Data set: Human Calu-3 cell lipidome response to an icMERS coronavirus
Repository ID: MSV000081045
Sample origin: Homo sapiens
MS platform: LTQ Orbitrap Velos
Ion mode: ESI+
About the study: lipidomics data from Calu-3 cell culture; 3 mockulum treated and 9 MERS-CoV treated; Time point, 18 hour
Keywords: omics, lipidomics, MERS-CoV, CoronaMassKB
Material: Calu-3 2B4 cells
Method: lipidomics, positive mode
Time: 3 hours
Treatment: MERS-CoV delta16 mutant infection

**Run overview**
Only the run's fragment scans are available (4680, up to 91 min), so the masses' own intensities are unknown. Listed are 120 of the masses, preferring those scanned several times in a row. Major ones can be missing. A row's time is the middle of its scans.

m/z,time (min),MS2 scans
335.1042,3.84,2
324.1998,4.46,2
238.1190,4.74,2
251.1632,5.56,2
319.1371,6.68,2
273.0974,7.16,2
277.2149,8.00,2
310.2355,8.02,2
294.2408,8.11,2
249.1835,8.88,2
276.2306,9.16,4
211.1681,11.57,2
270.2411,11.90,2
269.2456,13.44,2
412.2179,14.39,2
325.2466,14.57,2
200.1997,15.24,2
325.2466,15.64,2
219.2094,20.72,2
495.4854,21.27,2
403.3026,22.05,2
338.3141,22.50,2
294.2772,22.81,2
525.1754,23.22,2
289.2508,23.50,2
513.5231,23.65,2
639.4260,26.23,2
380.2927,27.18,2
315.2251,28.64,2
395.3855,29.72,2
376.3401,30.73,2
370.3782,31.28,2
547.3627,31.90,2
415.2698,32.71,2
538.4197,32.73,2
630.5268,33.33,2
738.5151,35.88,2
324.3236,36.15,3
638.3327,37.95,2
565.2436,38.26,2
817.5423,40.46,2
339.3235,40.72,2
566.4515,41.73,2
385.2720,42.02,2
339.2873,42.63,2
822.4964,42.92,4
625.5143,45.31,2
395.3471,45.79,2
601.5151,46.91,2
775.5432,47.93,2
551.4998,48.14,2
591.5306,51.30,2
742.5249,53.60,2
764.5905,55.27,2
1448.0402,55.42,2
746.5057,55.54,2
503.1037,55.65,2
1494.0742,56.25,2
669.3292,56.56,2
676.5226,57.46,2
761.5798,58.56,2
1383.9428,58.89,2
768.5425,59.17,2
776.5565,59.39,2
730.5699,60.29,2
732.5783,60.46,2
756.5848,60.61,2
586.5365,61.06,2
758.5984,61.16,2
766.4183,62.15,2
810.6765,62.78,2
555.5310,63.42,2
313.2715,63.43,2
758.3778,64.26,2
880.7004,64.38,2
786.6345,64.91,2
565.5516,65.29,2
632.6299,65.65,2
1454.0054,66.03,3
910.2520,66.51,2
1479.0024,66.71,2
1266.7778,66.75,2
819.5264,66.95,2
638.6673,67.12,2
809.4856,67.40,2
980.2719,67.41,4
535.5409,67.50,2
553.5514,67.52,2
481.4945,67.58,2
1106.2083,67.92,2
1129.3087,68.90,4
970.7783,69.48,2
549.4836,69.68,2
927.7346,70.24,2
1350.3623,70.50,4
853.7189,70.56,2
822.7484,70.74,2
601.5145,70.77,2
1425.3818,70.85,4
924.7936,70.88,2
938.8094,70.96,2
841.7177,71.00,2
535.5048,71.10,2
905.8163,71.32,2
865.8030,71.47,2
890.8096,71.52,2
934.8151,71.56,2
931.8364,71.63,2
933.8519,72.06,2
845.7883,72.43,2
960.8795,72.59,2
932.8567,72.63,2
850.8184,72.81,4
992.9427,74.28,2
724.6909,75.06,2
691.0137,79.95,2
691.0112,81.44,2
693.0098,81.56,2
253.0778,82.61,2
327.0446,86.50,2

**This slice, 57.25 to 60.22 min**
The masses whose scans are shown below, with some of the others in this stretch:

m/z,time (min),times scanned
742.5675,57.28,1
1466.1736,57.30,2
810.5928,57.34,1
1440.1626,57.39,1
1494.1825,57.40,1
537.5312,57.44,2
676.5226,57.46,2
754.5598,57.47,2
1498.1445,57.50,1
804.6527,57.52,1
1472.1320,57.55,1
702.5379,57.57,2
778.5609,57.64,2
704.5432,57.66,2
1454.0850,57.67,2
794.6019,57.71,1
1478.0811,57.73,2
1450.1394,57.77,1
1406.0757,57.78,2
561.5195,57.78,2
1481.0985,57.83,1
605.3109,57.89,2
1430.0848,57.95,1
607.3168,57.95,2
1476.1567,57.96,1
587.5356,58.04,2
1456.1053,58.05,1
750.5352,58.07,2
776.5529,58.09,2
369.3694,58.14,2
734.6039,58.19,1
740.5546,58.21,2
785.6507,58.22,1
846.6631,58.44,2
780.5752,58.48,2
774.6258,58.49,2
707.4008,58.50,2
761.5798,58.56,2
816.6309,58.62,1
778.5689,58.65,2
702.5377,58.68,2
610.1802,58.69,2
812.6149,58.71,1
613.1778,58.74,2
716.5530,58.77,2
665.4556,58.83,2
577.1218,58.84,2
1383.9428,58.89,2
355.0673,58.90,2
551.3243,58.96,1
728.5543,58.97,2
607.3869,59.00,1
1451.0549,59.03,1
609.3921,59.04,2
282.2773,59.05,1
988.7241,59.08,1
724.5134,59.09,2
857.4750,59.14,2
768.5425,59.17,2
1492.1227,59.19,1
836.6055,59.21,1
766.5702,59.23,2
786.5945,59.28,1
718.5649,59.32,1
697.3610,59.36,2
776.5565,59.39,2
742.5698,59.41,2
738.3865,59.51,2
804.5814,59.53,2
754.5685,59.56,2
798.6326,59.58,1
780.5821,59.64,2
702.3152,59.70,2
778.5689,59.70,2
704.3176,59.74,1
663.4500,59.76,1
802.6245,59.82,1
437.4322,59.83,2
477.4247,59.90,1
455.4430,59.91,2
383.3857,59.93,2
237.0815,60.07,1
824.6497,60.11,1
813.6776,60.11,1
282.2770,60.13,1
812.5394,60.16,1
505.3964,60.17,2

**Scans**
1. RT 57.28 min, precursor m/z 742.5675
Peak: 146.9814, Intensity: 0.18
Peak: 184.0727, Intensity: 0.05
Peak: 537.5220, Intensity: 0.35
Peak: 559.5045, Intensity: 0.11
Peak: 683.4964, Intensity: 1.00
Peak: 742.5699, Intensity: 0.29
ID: Ion C40H82NNaO7P+, likely [M+Na]+ of C40H82NO7P; structure open. Estimated probability 0.95. Class: Glycerophospholipids.

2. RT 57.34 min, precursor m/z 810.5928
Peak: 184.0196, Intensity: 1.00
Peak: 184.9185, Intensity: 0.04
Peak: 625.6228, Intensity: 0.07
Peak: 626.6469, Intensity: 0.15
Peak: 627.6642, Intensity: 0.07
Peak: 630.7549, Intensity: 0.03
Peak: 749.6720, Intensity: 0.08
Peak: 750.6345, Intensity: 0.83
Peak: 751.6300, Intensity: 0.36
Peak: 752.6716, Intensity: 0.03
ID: Ion formula probably C46H85NO8P+. A better scan would help confirm this.

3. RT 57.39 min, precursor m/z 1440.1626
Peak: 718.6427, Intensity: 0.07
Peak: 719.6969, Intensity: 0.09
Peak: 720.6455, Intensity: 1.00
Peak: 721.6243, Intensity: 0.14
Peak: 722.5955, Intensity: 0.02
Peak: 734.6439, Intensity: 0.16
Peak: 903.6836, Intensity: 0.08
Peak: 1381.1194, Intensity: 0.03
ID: Ion formula probably C80H165N2O14P2+. Another ion of the same compound would help confirm this. Much of the strong signal is not assigned to this ion.

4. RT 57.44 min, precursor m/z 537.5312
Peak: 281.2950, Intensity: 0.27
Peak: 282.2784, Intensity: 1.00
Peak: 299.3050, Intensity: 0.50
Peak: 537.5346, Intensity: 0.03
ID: [M+H]+ of C34H68N2O2; probably N-[2-(hexadecanoylamino)ethyl]hexadecanamide, CCCCCCCCCCCCCCCC(=O)NCCNC(=O)CCCCCCCCCCCCCCC or a near isomer. Estimated probability 0.73. Class: Fatty Acyls.

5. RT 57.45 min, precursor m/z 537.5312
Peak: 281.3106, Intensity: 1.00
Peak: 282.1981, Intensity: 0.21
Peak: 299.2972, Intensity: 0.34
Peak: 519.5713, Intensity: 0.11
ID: Ion formula probably C34H69N2O2+. A better scan would help confirm this. Much of the strong signal is not assigned to this ion.

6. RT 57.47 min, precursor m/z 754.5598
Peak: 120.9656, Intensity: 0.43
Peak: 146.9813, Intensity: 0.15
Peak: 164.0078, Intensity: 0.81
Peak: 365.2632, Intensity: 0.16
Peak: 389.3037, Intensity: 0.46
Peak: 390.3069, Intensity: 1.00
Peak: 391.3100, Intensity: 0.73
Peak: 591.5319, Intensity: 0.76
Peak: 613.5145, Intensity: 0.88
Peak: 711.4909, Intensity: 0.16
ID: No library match. Formula: undetermined.

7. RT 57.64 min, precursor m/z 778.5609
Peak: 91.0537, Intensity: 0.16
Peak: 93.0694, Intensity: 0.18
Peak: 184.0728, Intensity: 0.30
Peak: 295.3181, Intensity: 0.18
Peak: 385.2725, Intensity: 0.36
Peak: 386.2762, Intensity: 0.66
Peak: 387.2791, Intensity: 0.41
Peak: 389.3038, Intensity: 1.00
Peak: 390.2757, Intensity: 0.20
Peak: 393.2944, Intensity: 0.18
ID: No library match. Formula: undetermined. Small ions: 93.0694 C7H9+, 91.0537 C7H7+. Possible markers: 91.0537 (benzyl or tropylium).

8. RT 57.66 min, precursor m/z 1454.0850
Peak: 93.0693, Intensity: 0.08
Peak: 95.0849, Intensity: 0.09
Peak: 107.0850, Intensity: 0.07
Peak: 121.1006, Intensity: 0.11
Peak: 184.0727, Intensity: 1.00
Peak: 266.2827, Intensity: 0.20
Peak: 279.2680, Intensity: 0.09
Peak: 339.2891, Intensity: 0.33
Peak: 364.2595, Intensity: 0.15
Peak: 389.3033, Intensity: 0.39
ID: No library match. Formula: undetermined. Small ions: 121.1006 C9H13+, 107.0850 C8H11+, 95.0849 C7H11+, 93.0693 C7H9+.

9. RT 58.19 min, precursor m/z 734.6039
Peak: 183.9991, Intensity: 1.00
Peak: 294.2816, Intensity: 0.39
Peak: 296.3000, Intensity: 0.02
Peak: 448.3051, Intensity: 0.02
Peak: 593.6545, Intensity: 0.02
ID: Ion C41H85NO7P+, likely [M+H]+ of C41H84NO7P; structure open. A better scan would help confirm this. Estimated probability 0.72.

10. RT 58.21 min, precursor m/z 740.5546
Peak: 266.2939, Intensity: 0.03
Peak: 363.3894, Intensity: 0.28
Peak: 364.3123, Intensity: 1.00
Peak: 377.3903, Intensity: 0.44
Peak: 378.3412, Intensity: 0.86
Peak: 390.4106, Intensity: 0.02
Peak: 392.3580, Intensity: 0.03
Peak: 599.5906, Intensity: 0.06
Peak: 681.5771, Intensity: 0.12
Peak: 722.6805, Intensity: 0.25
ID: Composition C42H79NO7P+; not identified further. Estimated probability 0.90. Class: Glycerophospholipids. A better scan would help confirm this.

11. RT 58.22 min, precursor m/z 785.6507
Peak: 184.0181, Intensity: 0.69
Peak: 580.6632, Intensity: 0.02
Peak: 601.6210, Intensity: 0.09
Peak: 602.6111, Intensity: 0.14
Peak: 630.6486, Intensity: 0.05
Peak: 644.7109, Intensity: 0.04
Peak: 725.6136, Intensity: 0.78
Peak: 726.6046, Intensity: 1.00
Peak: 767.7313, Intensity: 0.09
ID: Ion formula probably C45H90N2O6P+. A better scan would help confirm this.

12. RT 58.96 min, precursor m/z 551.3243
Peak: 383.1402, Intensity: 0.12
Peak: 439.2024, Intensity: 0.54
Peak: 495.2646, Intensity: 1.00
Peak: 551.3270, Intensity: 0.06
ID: Tentatively bis(2,4-ditert-butylphenyl) phenyl phosphate, CC(C)(C)c1ccc(OP(=O)(Oc2ccccc2)Oc2ccc(C(C)(C)C)cc2C(C)(C)C)c(C(C)(C)C)c1 (C34H47O4P, [M+H]+). Estimated probability 0.54. Class: Organic phosphoric acids and derivatives.
Chance of each structure for C34H47O4P [M+H]+:
bis(2,4-ditert-butylphenyl) phenyl phosphate, CC(C)(C)c1ccc(OP(=O)(Oc2ccccc2)Oc2ccc(C(C)(C)C)cc2C(C)(C)C)c(C(C)(C)C)c1 (54%)
not listed (46%)

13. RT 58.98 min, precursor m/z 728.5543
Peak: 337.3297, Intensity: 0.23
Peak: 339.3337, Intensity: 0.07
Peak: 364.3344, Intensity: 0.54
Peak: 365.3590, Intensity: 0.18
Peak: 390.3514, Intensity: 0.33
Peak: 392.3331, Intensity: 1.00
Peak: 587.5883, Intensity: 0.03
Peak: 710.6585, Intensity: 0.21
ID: Ion formula probably C41H79NO7P+. A better scan would help confirm this.

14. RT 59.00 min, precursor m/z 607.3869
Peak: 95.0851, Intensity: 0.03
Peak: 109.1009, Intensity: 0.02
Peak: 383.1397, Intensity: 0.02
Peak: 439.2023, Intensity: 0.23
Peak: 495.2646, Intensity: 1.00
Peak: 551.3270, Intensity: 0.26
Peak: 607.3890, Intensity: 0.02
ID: Ion C38H56O4P+, likely [M+H]+ of C38H55O4P; structure open. Estimated probability 0.87. Class: Organic phosphoric acids and derivatives.
Chance of each structure for C38H55O4P [M+H]+:
CC(C)(C)c1ccc(OP(=O)(Oc2ccc(C(C)(C)C)cc2C(C)(C)C)Oc2ccc(C(C)(C)C)cc2C(C)(C)C)cc1 (in silico) (16%)
(2-tert-butylphenyl) bis(2,4-ditert-butylphenyl) phosphate, CC(C)(C)c1ccc(OP(=O)(Oc2ccccc2C(C)(C)C)Oc2ccc(C(C)(C)C)cc2C(C)(C)C)c(C(C)(C)C)c1 (4%)
not listed (80%)

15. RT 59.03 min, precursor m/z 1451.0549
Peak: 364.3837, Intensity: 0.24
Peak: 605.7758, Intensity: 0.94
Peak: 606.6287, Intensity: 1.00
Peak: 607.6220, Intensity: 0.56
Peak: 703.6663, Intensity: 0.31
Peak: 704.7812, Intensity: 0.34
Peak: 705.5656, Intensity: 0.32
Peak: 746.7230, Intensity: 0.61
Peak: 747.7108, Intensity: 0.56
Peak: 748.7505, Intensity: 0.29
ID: Ion formula probably C79H154NO17P2+. A better scan would help confirm this. Much of the strong signal is not assigned to this ion.

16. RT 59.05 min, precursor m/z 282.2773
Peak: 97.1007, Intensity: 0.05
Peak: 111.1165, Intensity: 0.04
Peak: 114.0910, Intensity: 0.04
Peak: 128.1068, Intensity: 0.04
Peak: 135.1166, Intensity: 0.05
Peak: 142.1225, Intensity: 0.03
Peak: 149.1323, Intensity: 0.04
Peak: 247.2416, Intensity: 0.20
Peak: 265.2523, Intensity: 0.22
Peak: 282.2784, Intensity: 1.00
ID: Tentatively the lipid FA 18:1 amide (C18H35NO, [M+H]+). Estimated probability 0.61.

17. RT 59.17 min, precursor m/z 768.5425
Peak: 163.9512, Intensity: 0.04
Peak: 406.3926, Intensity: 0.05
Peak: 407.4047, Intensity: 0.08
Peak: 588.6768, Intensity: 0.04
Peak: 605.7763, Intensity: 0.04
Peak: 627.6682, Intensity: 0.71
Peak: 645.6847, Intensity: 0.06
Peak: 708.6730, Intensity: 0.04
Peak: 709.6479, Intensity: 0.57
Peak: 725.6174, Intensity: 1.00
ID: Composition C41H80NNaO8P+; not identified further. A better scan would help confirm this. Much of the strong signal is not assigned to this ion.

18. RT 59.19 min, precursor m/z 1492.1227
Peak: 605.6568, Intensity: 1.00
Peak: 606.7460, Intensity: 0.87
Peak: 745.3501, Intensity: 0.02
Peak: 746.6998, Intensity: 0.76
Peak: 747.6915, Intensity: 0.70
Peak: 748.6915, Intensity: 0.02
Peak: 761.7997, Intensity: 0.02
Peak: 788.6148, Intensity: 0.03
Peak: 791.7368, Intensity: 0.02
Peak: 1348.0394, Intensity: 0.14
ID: Composition C82H161N2O16P2+; not identified further. Another ion of the same compound would help confirm this. Much of the strong signal is not assigned to this ion.

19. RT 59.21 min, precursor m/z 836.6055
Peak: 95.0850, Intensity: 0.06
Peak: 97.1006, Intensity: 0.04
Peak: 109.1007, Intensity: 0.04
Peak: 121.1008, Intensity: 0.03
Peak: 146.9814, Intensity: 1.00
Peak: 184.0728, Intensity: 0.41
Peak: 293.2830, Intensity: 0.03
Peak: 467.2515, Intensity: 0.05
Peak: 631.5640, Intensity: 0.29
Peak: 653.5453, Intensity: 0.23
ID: Ion C46H88NNaO8P+, likely [M+Na]+ of C46H88NO8P; structure open. Estimated probability 0.77. Class: Glycerophospholipids. A better scan would help confirm this.

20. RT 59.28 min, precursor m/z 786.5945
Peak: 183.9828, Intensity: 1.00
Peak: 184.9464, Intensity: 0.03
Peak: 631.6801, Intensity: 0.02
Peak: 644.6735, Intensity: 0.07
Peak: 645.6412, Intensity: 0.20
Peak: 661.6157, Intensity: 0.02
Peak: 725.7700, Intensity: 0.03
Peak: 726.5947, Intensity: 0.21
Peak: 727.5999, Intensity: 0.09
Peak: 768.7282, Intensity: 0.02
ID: Ion formula probably C44H85NO8P+. A better scan would help confirm this. Much of the strong signal is not assigned to this ion.

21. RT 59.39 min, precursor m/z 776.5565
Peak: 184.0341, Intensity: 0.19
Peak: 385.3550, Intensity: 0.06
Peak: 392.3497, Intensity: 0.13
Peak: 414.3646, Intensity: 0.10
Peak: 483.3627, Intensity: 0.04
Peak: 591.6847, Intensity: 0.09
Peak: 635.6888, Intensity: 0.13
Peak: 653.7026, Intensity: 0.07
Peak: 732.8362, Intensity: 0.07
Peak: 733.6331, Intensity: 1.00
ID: Ion formula probably C45H79NO7P+. A better scan would help confirm this. Much of the strong signal is not assigned to this ion.

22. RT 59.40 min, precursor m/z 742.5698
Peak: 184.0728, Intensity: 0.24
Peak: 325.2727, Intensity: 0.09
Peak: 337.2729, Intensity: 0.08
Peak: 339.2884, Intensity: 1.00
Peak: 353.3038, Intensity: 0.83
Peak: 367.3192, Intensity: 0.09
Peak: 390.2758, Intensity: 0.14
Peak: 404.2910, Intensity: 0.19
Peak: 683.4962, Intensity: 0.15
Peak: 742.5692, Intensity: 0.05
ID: Peaks explained: 353.3038 C22H41O3+, 339.2884 C21H39O3+, 184.0728 C5H15NO4P+. Ion formula probably C42H81NO7P+.

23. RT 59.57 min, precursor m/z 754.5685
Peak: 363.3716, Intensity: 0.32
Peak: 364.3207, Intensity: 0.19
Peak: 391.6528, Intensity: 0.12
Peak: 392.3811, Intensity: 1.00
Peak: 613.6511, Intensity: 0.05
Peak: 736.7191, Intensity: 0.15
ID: Composition C43H81NO7P+; not identified further. A better scan would help confirm this. Much of the strong signal is not assigned to this ion.

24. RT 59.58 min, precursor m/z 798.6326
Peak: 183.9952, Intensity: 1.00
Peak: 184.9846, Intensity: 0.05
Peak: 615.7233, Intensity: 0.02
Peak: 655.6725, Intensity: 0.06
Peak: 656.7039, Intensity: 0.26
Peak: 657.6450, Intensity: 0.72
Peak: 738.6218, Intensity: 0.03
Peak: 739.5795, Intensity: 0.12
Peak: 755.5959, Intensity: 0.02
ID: Ion formula probably C46H89NO7P+. A better scan would help confirm this.

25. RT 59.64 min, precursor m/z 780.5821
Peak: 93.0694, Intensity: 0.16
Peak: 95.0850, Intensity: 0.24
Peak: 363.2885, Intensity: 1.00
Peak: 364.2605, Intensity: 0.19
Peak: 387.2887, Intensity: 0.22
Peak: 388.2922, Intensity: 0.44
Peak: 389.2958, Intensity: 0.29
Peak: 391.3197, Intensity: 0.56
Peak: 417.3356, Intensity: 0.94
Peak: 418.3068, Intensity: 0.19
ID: Ion formula probably C45H83NO7P+. A better scan would help confirm this. Estimated probability 0.71.

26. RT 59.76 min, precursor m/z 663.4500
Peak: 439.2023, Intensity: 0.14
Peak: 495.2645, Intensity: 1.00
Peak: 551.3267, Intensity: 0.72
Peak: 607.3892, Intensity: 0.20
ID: Fragments: 551.3267 C34H48O4P+, 495.2645 C30H40O4P+. [M+H]+ of C42H63O4P; probably Tris(2,4-di-tert-butylphenyl)phosphate, CC(C)(C)c1ccc(OP(=O)(Oc2ccc(C(C)(C)C)cc2C(C)(C)C)Oc2ccc(C(C)(C)C)cc2C(C)(C)C)c(C(C)(C)C)c1 or a near isomer. Estimated probability 0.75. Class: Organic phosphoric acids and derivatives.
Chance of each structure for C42H63O4P [M+H]+:
Tris(2,4-di-tert-butylphenyl)phosphate, CC(C)(C)c1ccc(OP(=O)(Oc2ccc(C(C)(C)C)cc2C(C)(C)C)Oc2ccc(C(C)(C)C)cc2C(C)(C)C)c(C(C)(C)C)c1 (40%)
tris(3,5-ditert-butylphenyl) phosphate, CC(C)(C)c1cc(OP(=O)(Oc2cc(C(C)(C)C)cc(C(C)(C)C)c2)Oc2cc(C(C)(C)C)cc(C(C)(C)C)c2)cc(C(C)(C)C)c1 (4%)
not listed (56%)

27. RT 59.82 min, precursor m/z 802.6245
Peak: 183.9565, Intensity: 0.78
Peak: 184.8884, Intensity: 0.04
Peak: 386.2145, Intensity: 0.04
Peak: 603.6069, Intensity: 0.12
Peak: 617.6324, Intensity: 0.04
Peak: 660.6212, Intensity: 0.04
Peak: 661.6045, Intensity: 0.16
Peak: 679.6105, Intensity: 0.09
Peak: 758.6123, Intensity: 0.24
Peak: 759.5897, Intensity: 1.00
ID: Ion formula probably C45H89NO8P+. A better scan would help confirm this. Estimated probability 0.68.

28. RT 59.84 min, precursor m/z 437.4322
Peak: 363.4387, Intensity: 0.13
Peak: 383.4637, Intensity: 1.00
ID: Ion formula probably C29H57O2+. Another ion of the same compound would help confirm this. Much of the strong signal is not assigned to this ion.

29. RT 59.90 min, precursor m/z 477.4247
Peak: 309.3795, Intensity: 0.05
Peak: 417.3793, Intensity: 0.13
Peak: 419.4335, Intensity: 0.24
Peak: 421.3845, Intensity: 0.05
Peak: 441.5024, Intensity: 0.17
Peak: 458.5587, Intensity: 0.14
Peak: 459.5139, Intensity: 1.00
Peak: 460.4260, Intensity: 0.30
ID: Ion formula probably C29H58NaO3+. Another ion of the same compound would help confirm this.

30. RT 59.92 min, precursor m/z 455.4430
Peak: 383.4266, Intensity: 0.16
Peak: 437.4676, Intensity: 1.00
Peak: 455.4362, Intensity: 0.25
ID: Ion formula probably C29H59O3+. A better scan would help confirm this. Much of the strong signal is not assigned to this ion.

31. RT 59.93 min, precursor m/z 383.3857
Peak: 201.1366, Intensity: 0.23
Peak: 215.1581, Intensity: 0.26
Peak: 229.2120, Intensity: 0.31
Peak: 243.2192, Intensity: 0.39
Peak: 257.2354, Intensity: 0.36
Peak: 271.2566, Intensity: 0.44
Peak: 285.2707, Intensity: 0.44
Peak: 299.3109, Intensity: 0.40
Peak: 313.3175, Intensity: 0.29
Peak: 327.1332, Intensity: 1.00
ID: Ion formula probably C25H51O2+. Much of the strong signal is not assigned to this ion.

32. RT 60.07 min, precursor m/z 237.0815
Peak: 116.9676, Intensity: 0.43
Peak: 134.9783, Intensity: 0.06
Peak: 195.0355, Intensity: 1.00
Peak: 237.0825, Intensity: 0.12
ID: Reads as inorganic or metal-containing ion. Estimated probability 0.93.

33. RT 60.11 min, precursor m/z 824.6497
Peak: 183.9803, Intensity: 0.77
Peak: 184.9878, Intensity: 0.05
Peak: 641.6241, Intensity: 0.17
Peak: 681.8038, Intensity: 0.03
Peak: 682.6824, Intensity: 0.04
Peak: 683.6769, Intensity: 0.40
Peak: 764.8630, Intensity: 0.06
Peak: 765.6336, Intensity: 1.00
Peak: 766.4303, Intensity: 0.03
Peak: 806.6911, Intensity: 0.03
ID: Ion formula probably C48H91NO7P+. A better scan would help confirm this.

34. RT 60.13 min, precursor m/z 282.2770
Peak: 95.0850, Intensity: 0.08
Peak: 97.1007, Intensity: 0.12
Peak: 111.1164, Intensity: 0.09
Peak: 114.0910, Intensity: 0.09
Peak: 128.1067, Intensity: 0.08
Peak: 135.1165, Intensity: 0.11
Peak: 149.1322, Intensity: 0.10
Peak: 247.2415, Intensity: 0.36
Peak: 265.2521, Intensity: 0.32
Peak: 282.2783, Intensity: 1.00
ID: Tentatively the lipid FA 18:1 amide (C18H35NO, [M+H]+). Estimated probability 0.61.

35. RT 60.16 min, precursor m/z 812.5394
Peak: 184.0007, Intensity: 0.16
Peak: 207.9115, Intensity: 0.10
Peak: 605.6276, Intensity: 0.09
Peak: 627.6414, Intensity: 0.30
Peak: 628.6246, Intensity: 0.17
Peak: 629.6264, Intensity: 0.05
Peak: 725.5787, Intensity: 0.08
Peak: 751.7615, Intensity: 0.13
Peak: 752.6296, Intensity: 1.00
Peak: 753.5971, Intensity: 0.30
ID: Ion formula probably C44H79NO10P+. A better scan would help confirm this. Much of the strong signal is not assigned to this ion.

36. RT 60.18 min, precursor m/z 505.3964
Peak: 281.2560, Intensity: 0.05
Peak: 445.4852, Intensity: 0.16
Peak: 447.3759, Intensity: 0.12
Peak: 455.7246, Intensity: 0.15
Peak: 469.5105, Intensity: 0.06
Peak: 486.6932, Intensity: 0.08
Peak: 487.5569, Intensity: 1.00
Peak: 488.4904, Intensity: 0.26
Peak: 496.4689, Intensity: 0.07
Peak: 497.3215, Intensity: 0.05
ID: Ion formula probably C30H53N2O4+. A better scan would help confirm this.

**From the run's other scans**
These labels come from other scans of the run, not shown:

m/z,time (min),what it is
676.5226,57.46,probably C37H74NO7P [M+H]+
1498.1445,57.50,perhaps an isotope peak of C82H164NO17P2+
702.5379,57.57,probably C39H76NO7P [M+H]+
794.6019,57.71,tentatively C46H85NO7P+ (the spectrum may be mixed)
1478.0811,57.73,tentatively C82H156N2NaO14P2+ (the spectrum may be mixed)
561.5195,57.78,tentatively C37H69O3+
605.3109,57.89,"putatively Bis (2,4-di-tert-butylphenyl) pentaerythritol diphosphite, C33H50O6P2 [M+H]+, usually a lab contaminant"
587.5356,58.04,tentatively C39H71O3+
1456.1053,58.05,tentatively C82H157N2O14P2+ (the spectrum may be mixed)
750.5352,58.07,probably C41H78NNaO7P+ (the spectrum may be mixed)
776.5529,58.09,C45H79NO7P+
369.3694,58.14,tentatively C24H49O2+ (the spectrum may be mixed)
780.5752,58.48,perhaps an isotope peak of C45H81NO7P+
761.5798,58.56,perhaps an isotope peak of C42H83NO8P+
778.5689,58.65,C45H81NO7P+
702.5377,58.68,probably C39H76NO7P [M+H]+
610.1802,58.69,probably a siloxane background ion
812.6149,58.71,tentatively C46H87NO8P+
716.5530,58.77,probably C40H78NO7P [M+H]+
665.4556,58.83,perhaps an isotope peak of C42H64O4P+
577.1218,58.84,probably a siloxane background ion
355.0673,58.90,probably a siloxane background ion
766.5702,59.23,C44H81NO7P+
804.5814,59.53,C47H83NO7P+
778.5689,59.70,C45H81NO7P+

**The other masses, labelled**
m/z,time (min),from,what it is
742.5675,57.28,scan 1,probably C40H82NO7P [M+Na]+
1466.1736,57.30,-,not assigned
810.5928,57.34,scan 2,tentatively C46H85NO8P+
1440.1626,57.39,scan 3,tentatively C80H165N2O14P2+ (the spectrum may be mixed)
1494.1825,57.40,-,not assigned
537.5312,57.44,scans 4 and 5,"likely N-[2-(hexadecanoylamino)ethyl]hexadecanamide or an isomer, C34H68N2O2 [M+H]+, usually a lab contaminant"
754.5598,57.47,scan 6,not assigned
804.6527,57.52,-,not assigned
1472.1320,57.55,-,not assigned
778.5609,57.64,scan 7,not assigned
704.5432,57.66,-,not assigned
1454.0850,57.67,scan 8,not assigned
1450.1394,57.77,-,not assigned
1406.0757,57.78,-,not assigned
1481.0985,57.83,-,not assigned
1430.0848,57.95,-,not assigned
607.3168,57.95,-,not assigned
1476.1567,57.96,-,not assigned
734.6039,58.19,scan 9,probably C41H84NO7P [M+H]+
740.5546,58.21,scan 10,probably C42H79NO7P+
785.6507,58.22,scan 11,tentatively C45H90N2O6P+
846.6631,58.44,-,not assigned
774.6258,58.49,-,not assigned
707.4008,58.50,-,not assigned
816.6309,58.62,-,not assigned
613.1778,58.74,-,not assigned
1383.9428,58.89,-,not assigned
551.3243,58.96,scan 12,"tentatively bis(2,4-ditert-butylphenyl) phenyl phosphate, C34H47O4P [M+H]+, usually a lab contaminant"
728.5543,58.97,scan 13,tentatively C41H79NO7P+
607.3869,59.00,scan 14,probably C38H55O4P [M+H]+
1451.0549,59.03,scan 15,tentatively C79H154NO17P2+ (the spectrum may be mixed)
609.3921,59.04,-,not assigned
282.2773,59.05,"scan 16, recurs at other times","tentatively FA 18:1 amide, C18H35NO [M+H]+, usually a lab contaminant (perhaps background, or a peak's tail)"
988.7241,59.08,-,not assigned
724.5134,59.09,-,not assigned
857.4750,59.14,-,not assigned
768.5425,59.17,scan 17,probably C41H80NNaO8P+ (the spectrum may be mixed)
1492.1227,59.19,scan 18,probably C82H161N2O16P2+ (the spectrum may be mixed)
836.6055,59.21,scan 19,probably C46H88NO8P [M+Na]+
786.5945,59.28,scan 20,tentatively C44H85NO8P+ (the spectrum may be mixed)
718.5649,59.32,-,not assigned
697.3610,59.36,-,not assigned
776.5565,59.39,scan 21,tentatively C45H79NO7P+ (the spectrum may be mixed)
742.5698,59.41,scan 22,tentatively C42H81NO7P+
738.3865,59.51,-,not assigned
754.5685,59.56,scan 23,probably C43H81NO7P+ (the spectrum may be mixed)
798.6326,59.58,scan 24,tentatively C46H89NO7P+
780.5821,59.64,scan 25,tentatively C45H83NO7P+
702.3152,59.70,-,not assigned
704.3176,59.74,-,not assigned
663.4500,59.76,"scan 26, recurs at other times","likely Tris(2,4-di-tert-butylphenyl)phosphate or an isomer, C42H63O4P [M+H]+, usually a lab contaminant (perhaps background, or a peak's tail)"
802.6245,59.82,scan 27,tentatively C45H89NO8P+
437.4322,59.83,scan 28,tentatively C29H57O2+ (the spectrum may be mixed)
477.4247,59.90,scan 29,tentatively C29H58NaO3+
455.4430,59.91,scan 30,tentatively C29H59O3+ (the spectrum may be mixed)
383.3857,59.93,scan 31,tentatively C25H51O2+ (the spectrum may be mixed)
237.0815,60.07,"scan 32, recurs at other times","probably an inorganic or metal-containing ion (perhaps background, or a peak's tail)"
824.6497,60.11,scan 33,tentatively C48H91NO7P+
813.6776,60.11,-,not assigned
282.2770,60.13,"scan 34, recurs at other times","tentatively FA 18:1 amide, C18H35NO [M+H]+, usually a lab contaminant (perhaps background, or a peak's tail)"
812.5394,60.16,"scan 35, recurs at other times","tentatively C44H79NO10P+ (the spectrum may be mixed) (perhaps background, or a peak's tail)"
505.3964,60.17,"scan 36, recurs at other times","tentatively C30H53N2O4+ (perhaps background, or a peak's tail)"